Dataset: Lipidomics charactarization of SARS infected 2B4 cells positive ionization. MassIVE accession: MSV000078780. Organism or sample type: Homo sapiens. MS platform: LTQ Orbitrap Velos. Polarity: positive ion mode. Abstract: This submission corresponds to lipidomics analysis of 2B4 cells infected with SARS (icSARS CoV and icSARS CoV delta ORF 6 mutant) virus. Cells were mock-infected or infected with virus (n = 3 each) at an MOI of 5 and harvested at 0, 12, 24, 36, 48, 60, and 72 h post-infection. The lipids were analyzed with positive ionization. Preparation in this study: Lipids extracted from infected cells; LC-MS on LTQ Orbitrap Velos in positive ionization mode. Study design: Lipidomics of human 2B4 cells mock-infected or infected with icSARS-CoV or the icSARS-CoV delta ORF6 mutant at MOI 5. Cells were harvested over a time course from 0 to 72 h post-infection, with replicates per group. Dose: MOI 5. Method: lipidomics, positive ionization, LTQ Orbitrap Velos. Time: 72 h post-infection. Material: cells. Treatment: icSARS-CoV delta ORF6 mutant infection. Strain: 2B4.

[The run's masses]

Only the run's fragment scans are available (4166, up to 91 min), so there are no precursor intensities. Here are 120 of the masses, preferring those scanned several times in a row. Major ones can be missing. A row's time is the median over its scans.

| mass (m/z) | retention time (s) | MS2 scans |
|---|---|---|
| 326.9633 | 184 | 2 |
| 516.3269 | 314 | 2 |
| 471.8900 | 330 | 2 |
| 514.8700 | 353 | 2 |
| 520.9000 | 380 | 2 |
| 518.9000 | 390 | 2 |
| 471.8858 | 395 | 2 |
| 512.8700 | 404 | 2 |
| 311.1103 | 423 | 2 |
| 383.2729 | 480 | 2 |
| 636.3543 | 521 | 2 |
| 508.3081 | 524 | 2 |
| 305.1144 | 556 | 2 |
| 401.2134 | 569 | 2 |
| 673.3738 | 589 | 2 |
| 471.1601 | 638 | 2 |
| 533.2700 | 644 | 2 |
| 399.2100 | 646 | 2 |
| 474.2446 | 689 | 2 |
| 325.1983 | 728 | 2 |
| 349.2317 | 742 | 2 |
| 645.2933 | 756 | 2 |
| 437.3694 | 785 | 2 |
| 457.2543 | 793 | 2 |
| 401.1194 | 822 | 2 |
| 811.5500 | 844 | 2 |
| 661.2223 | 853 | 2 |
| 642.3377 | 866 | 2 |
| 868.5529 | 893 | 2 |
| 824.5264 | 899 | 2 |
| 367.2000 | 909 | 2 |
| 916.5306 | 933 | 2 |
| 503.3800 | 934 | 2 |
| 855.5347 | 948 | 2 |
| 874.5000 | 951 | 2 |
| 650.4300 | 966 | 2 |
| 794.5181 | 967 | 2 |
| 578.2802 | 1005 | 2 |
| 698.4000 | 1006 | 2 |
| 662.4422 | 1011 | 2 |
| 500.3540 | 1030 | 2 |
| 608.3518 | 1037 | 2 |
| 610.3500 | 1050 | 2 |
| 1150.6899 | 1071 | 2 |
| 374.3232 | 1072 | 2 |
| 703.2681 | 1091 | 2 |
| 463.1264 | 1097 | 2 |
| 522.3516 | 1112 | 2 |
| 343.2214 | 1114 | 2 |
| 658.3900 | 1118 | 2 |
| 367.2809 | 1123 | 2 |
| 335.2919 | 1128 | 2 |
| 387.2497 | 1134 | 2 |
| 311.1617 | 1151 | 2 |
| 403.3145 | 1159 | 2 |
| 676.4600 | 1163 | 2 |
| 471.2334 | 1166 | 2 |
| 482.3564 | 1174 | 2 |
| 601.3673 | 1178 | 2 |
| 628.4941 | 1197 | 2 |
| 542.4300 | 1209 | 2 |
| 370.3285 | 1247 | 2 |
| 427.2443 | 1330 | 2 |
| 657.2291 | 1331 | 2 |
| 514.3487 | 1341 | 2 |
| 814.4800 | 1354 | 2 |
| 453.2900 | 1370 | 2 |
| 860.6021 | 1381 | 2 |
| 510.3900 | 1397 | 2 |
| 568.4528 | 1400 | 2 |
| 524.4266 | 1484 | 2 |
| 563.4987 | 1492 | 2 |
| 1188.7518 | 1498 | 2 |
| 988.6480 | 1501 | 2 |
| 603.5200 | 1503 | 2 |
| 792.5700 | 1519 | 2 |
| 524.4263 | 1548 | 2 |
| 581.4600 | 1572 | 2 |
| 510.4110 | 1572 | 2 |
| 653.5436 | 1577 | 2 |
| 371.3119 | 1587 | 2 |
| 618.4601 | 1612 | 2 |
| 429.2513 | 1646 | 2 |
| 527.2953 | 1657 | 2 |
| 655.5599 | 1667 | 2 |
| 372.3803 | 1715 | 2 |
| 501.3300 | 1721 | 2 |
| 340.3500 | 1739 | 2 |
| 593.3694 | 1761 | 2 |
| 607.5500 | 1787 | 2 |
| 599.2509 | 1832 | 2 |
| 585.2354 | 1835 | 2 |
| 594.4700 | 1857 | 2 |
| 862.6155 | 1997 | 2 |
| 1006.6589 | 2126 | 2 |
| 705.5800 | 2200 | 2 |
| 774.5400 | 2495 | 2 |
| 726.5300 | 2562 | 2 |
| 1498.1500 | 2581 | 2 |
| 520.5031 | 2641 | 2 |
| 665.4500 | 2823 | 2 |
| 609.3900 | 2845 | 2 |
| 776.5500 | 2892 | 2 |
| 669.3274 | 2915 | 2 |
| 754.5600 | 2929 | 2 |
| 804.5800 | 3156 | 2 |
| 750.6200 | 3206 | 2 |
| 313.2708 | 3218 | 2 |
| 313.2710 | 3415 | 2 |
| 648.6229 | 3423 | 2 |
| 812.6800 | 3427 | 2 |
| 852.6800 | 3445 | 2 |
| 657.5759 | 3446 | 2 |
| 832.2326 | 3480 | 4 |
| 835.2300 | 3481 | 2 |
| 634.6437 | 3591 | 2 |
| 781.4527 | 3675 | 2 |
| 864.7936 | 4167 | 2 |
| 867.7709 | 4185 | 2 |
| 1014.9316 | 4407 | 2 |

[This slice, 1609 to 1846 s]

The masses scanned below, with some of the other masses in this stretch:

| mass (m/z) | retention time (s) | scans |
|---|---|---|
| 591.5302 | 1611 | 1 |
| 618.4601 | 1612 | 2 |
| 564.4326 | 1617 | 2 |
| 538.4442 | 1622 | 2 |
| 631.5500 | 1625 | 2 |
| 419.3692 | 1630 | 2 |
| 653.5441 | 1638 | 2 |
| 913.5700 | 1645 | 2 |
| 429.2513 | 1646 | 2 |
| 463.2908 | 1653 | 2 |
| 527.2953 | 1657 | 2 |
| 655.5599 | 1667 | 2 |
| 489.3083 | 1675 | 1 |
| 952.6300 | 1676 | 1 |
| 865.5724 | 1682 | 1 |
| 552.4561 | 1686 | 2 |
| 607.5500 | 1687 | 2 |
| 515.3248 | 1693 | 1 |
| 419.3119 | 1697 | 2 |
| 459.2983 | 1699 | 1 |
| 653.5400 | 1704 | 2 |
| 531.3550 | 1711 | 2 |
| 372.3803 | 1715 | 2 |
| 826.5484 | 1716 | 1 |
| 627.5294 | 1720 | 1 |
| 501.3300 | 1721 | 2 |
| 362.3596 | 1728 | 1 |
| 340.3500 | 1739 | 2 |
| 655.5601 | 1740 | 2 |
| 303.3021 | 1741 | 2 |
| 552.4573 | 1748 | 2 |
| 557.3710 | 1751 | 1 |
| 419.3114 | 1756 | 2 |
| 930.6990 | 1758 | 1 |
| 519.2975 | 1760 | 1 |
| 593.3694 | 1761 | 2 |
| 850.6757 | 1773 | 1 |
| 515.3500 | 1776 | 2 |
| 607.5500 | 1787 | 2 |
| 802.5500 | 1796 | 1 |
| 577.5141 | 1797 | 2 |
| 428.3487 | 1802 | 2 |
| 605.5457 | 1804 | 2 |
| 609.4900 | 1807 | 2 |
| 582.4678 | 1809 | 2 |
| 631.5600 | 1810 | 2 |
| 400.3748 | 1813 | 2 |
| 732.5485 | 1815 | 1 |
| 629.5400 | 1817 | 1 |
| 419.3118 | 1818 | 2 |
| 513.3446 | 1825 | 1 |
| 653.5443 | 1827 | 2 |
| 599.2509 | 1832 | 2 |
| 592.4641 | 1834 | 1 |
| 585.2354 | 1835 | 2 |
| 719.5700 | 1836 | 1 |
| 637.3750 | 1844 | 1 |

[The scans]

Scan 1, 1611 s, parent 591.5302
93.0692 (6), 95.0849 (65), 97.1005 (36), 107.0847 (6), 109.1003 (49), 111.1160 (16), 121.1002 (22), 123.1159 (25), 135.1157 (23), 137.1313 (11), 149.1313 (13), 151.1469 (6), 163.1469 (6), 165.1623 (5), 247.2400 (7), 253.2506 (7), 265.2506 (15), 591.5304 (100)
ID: The ion is C38H71O4+. Estimated probability 1.00. Class: Glycerolipids.
Fragment ions: 93.0692 C7H9+; 95.0849 C7H11+; 97.1005 C7H13+; 107.0847 C8H11+; 109.1003 C8H13+; 111.1160 C8H15+; 121.1002 C9H13+; 123.1159 C9H15+; 135.1157 C10H15+; 137.1313 C10H17+; 149.1313 C11H17+; 151.1469 C11H19+; 163.1469 C12H19+; 165.1623 C12H21+; 247.2400 C18H31+; 253.2506 C17H33O+; 265.2506 C18H33O+; 591.5304 precursor

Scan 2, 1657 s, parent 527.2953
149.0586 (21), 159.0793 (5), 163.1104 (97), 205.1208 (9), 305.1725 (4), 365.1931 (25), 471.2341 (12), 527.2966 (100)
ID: Best ion formula, uncertain: C31H43O7+. Estimated probability 0.90.
Fragment ions: 149.0586 C9H9O2+; 159.0793 C11H11O+; 163.1104 C11H15O+; 205.1208 C13H17O2+; 305.1725 C18H25O4+; 365.1931 C20H29O6+ (loss of C11H14O); 471.2341 C27H35O7+ (loss of C4H8); 527.2966 precursor

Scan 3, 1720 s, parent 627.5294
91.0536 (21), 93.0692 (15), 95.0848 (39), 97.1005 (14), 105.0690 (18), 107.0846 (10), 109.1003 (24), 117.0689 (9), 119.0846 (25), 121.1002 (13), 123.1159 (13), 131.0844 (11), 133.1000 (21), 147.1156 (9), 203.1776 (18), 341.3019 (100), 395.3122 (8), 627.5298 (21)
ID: The ion is C41H71O4+. Estimated probability 0.96. Class: Glycerolipids.
Fragment ions: 91.0536 C7H7+; 93.0692 C7H9+; 95.0848 C7H11+; 97.1005 C7H13+; 105.0690 C8H9+; 107.0846 C8H11+; 109.1003 C8H13+; 117.0689 C9H9+; 119.0846 C9H11+; 121.1002 C9H13+; 123.1159 C9H15+; 131.0844 C10H11+; 133.1000 C10H13+; 147.1156 C11H15+; 203.1776 C15H23+; 341.3019 C21H41O3+; 395.3122 C24H43O4+; 627.5298 precursor

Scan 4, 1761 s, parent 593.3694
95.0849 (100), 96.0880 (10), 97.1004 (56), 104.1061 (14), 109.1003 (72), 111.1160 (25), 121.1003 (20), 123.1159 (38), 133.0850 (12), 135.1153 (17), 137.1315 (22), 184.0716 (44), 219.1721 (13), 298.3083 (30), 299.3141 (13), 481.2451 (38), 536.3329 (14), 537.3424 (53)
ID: Low-mass fragments fit 137.1315 C10H17+, 135.1153 C10H15+, 133.0850 C6H13O3+, 123.1159 C9H15+, 121.1003 C9H13+, 111.1160 C8H15+, 109.1003 C8H13+, 104.1061 C5H14NO+, 97.1004 C7H13+, 95.0849 C7H11+. Formula: undetermined. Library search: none.

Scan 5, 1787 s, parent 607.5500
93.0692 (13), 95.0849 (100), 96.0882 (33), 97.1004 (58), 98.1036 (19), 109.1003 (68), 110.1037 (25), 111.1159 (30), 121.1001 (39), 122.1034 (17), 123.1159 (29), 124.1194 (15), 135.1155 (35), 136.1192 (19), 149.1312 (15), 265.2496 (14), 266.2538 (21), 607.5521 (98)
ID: Low-mass fragments fit 149.1312 C11H17+, 135.1155 C10H15+, 123.1159 C9H15+, 121.1001 C9H13+, 111.1159 C8H15+, 109.1003 C8H13+, 97.1004 C7H13+, 95.0849 C7H11+, 93.0692 C7H9+. Formula candidates: C41H71N2O+ 0.09. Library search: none.

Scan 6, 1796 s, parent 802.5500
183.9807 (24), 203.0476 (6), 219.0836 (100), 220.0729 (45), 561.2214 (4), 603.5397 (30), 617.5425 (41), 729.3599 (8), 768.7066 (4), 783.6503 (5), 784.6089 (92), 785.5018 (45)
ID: [M+H]+ of PS 37:2, C43H80NO10P (rule-based lipid annotation).
Fragment ions: 219.0836 C9H15O6+

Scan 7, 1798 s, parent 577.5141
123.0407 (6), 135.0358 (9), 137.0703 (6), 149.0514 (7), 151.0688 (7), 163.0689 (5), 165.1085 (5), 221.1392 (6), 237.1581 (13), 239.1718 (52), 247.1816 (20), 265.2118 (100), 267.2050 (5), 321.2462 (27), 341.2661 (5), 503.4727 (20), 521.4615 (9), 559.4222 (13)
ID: The ion is C37H69O4+. This scan alone may not settle the call.

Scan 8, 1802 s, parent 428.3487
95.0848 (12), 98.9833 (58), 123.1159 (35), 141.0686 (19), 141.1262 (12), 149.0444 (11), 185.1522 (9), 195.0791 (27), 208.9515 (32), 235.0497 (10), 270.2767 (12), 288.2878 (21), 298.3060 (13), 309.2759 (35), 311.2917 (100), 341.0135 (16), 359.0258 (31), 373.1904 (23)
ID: Best ion formula, uncertain: C28H46NO2+. This scan alone may not settle the call. Estimated probability 0.79.
Fragment ions: 95.0848 C7H11+; 123.1159 C9H15+; 141.0686 C11H9+; 141.1262 C9H17O+; 185.1522 C11H21O2+; 195.0791 C14H11O+; 270.2767 C17H36NO+ (loss of C11H10O); 288.2878 C17H38NO2+ (loss of C11H8); 309.2759 C20H37O2+ (loss of C8H9N); 311.2917 C20H39O2+ (loss of C8H7N)

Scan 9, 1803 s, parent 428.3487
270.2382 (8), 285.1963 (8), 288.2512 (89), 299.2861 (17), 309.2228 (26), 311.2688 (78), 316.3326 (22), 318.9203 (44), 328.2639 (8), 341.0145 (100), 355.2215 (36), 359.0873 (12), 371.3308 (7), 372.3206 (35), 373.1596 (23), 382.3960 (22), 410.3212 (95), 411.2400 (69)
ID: Best ion formula, uncertain: C28H46NO2+. This scan alone may not settle the call. Much of the strong signal is not assigned to this ion.

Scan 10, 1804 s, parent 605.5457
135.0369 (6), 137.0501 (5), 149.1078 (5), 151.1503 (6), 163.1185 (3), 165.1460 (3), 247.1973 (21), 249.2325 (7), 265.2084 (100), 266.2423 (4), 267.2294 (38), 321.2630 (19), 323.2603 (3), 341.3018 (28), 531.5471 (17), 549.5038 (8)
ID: Best ion formula, uncertain: C39H73O4+.

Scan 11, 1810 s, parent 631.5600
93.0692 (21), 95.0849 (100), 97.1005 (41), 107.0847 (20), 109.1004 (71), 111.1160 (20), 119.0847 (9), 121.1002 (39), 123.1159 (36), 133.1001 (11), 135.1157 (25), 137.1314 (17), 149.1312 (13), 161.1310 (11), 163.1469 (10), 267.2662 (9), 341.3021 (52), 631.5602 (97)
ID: Likely formula C41H76O5 ([M+H-H2O]+, ion C41H75O4+). Estimated probability 0.90. Class: Glycerolipids.
Fragment ions: 93.0692 C7H9+; 95.0849 C7H11+; 97.1005 C7H13+; 107.0847 C8H11+; 109.1004 C8H13+; 111.1160 C8H15+; 119.0847 C9H11+; 121.1002 C9H13+; 123.1159 C9H15+; 133.1001 C10H13+; 135.1157 C10H15+; 137.1314 C10H17+; 149.1312 C11H17+; 161.1310 C12H17+; 163.1469 C12H19+; 267.2662 C18H35O+; 341.3021 C21H41O3+; 631.5602 precursor

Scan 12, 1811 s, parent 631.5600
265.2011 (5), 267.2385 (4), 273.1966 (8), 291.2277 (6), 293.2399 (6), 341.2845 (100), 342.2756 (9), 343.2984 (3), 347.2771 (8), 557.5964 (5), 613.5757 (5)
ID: The ion is C41H75O4+. This scan alone may not settle the call.

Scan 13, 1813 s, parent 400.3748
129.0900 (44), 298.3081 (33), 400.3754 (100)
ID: Best ion formula, uncertain: C24H50NO3+. Estimated probability 0.74.
Fragment ions: 129.0900 C7H13O2+; 298.3081 C19H40NO+ (loss of C5H10O2); 400.3754 precursor

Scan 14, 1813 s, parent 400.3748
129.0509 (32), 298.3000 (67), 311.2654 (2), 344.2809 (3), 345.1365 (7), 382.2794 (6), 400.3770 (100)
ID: Best ion formula, uncertain: C24H50NO3+. This scan alone may not settle the call.

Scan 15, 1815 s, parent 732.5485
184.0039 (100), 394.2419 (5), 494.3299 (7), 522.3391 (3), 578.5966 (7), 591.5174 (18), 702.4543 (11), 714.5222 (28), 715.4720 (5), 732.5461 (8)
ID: Best ion formula, uncertain: C40H79NO8P+. This scan alone may not settle the call.

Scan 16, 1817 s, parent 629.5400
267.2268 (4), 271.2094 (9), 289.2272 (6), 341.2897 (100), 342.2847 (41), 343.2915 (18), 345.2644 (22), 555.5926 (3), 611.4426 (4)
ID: Formula candidates: C36H73N2O6+ 0.37. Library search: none.

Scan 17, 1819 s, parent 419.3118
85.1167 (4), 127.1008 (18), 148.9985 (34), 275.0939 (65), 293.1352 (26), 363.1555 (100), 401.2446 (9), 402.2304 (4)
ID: The ion is C26H43O4+. This scan alone may not settle the call. Much of the strong signal is not assigned to this ion.

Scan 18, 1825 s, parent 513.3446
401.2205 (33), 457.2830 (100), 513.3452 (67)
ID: Best ion formula, uncertain: C32H50O3P+. Estimated probability 0.72.
Fragment ions: 401.2205 C24H34O3P+ (loss of C8H16); 457.2830 C28H42O3P+ (loss of C4H8); 513.3452 precursor
Possible structures for C32H49O3P [M+H]+ (probability): 12% CC(C)COp1oc2c(C(C)(C)C)cc(C(C)(C)C)cc2c2cc(C(C)(C)C)cc(C(C)(C)C)c2o1; 8% CCCCOp1oc2c(C(C)(C)C)cc(C(C)(C)C)cc2c2cc(C(C)(C)C)cc(C(C)(C)C)c2o1 (in silico); 4% CC(C)COp1oc2c(CC(C)C)cc(CC(C)C)cc2c2cc(CC(C)C)cc(CC(C)C)c2o1; 76% not listed

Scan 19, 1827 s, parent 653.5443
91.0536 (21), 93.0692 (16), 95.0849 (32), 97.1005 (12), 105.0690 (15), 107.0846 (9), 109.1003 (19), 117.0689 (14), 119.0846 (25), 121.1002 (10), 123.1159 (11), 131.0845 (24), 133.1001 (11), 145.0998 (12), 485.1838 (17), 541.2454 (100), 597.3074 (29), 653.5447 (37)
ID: Best ion formula, uncertain: C41H74NaO4+. Another ion of the same compound would help confirm this. Estimated probability 0.62.
Fragment ions: 91.0536 C7H7+; 93.0692 C7H9+; 95.0849 C7H11+; 97.1005 C7H13+; 105.0690 C8H9+; 107.0846 C8H11+; 109.1003 C8H13+; 117.0689 C9H9+; 119.0846 C9H11+; 121.1002 C9H13+; 123.1159 C9H15+; 131.0845 C10H11+; 133.1001 C10H13+; 145.0998 C11H13+; 653.5447 precursor

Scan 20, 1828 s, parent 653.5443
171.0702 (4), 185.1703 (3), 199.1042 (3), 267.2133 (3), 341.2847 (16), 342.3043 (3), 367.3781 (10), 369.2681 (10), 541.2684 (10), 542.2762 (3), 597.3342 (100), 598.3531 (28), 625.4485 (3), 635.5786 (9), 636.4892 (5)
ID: The ion is C43H73O4+. This scan alone may not settle the call. Much of the strong signal is not assigned to this ion.

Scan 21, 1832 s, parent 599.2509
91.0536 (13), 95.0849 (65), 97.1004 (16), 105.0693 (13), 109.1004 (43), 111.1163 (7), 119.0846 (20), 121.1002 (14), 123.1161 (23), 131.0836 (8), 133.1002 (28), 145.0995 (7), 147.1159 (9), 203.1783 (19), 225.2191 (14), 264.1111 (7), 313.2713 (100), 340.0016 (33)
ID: Low-mass fragments fit 147.1159 C11H15+, 145.0995 C11H13+, 133.1002 C10H13+, 123.1161 C9H15+, 121.1002 C9H13+, 119.0846 C9H11+, 111.1163 C8H15+, 109.1004 C8H13+, 105.0693 C8H9+, 97.1004 C7H13+, 95.0849 C7H11+, 91.0536 C7H7+. Formula: undetermined. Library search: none.

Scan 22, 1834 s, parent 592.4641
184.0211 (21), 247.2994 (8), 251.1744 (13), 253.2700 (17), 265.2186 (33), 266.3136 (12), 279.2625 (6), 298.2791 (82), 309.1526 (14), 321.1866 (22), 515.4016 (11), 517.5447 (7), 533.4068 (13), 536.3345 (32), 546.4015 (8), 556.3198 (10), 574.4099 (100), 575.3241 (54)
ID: The ion is C32H67NO6P+. This scan alone may not settle the call.

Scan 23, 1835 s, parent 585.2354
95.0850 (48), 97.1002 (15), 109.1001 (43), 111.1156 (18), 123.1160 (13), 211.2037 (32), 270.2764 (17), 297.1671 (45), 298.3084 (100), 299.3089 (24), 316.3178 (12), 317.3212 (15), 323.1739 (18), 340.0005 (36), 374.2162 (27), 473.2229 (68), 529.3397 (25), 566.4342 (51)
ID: Low-mass fragments fit 123.1160 C9H15+, 111.1156 C8H15+, 109.1001 C8H13+, 97.1002 C7H13+, 95.0850 C7H11+. Formula: undetermined. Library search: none.

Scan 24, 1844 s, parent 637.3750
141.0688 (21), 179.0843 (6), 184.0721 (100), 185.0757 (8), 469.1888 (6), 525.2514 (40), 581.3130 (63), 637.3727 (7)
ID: Mass differences fit C4H8 to 581.3130. Low-mass fragments fit 141.0688 C11H9+. Formula candidates: C32H53N4O9+ 0.09. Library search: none.

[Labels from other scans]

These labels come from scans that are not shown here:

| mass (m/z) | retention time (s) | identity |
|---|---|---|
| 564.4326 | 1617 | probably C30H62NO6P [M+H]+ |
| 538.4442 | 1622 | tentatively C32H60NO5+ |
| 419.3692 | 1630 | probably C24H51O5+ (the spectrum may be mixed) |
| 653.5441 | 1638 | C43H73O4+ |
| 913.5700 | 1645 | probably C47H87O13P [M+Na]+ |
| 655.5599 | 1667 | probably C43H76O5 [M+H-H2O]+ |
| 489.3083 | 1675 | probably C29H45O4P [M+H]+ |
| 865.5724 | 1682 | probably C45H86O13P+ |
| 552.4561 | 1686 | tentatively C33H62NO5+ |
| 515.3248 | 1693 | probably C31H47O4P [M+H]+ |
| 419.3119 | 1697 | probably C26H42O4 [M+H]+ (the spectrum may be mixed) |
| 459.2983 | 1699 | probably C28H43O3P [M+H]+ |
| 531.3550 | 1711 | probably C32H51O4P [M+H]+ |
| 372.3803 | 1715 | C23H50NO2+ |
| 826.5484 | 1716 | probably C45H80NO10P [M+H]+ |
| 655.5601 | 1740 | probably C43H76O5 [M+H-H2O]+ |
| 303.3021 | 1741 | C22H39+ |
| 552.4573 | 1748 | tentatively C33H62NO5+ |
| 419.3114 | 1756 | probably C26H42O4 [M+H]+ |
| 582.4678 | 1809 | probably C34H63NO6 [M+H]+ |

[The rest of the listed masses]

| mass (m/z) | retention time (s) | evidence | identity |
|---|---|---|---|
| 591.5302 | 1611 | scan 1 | C38H71O4+ |
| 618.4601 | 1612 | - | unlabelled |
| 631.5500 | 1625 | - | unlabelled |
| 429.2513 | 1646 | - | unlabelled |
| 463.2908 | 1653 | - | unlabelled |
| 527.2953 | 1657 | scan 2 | tentatively C31H43O7+ |
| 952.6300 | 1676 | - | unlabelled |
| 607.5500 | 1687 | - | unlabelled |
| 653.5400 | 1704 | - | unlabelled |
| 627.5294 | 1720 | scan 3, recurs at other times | C41H71O4+ (perhaps background, or a peak's tail) |
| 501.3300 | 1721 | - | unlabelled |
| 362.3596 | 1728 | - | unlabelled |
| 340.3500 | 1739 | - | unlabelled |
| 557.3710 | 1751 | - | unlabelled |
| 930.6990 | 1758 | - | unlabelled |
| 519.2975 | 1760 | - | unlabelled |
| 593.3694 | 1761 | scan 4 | unlabelled |
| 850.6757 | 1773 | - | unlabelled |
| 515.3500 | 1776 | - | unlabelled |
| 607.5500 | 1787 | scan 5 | unlabelled |
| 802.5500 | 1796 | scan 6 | PS 37:2, C43H80NO10P [M+H]+ |
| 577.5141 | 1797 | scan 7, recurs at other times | probably C37H69O4+ (perhaps background, or a peak's tail) |
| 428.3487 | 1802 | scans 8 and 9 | tentatively C28H46NO2+ |
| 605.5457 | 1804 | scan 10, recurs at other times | tentatively C39H73O4+ (perhaps background, or a peak's tail) |
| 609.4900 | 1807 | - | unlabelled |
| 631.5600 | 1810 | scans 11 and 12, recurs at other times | probably C41H76O5 [M+H-H2O]+ (perhaps background, or a peak's tail) |
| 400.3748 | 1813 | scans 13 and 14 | tentatively C24H50NO3+ |
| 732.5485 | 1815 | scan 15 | tentatively C40H79NO8P+ |
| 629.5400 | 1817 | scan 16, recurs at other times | unlabelled (perhaps background, or a peak's tail) |
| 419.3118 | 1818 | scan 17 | probably C26H43O4+ (the spectrum may be mixed) |
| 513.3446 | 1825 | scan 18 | tentatively C32H50O3P+ |
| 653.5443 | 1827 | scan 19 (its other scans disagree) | tentatively C41H74NaO4+ |
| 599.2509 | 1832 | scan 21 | unlabelled |
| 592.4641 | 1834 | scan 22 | probably C32H67NO6P+ |
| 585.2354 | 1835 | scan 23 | unlabelled |
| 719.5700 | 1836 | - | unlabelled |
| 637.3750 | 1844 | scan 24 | unlabelled |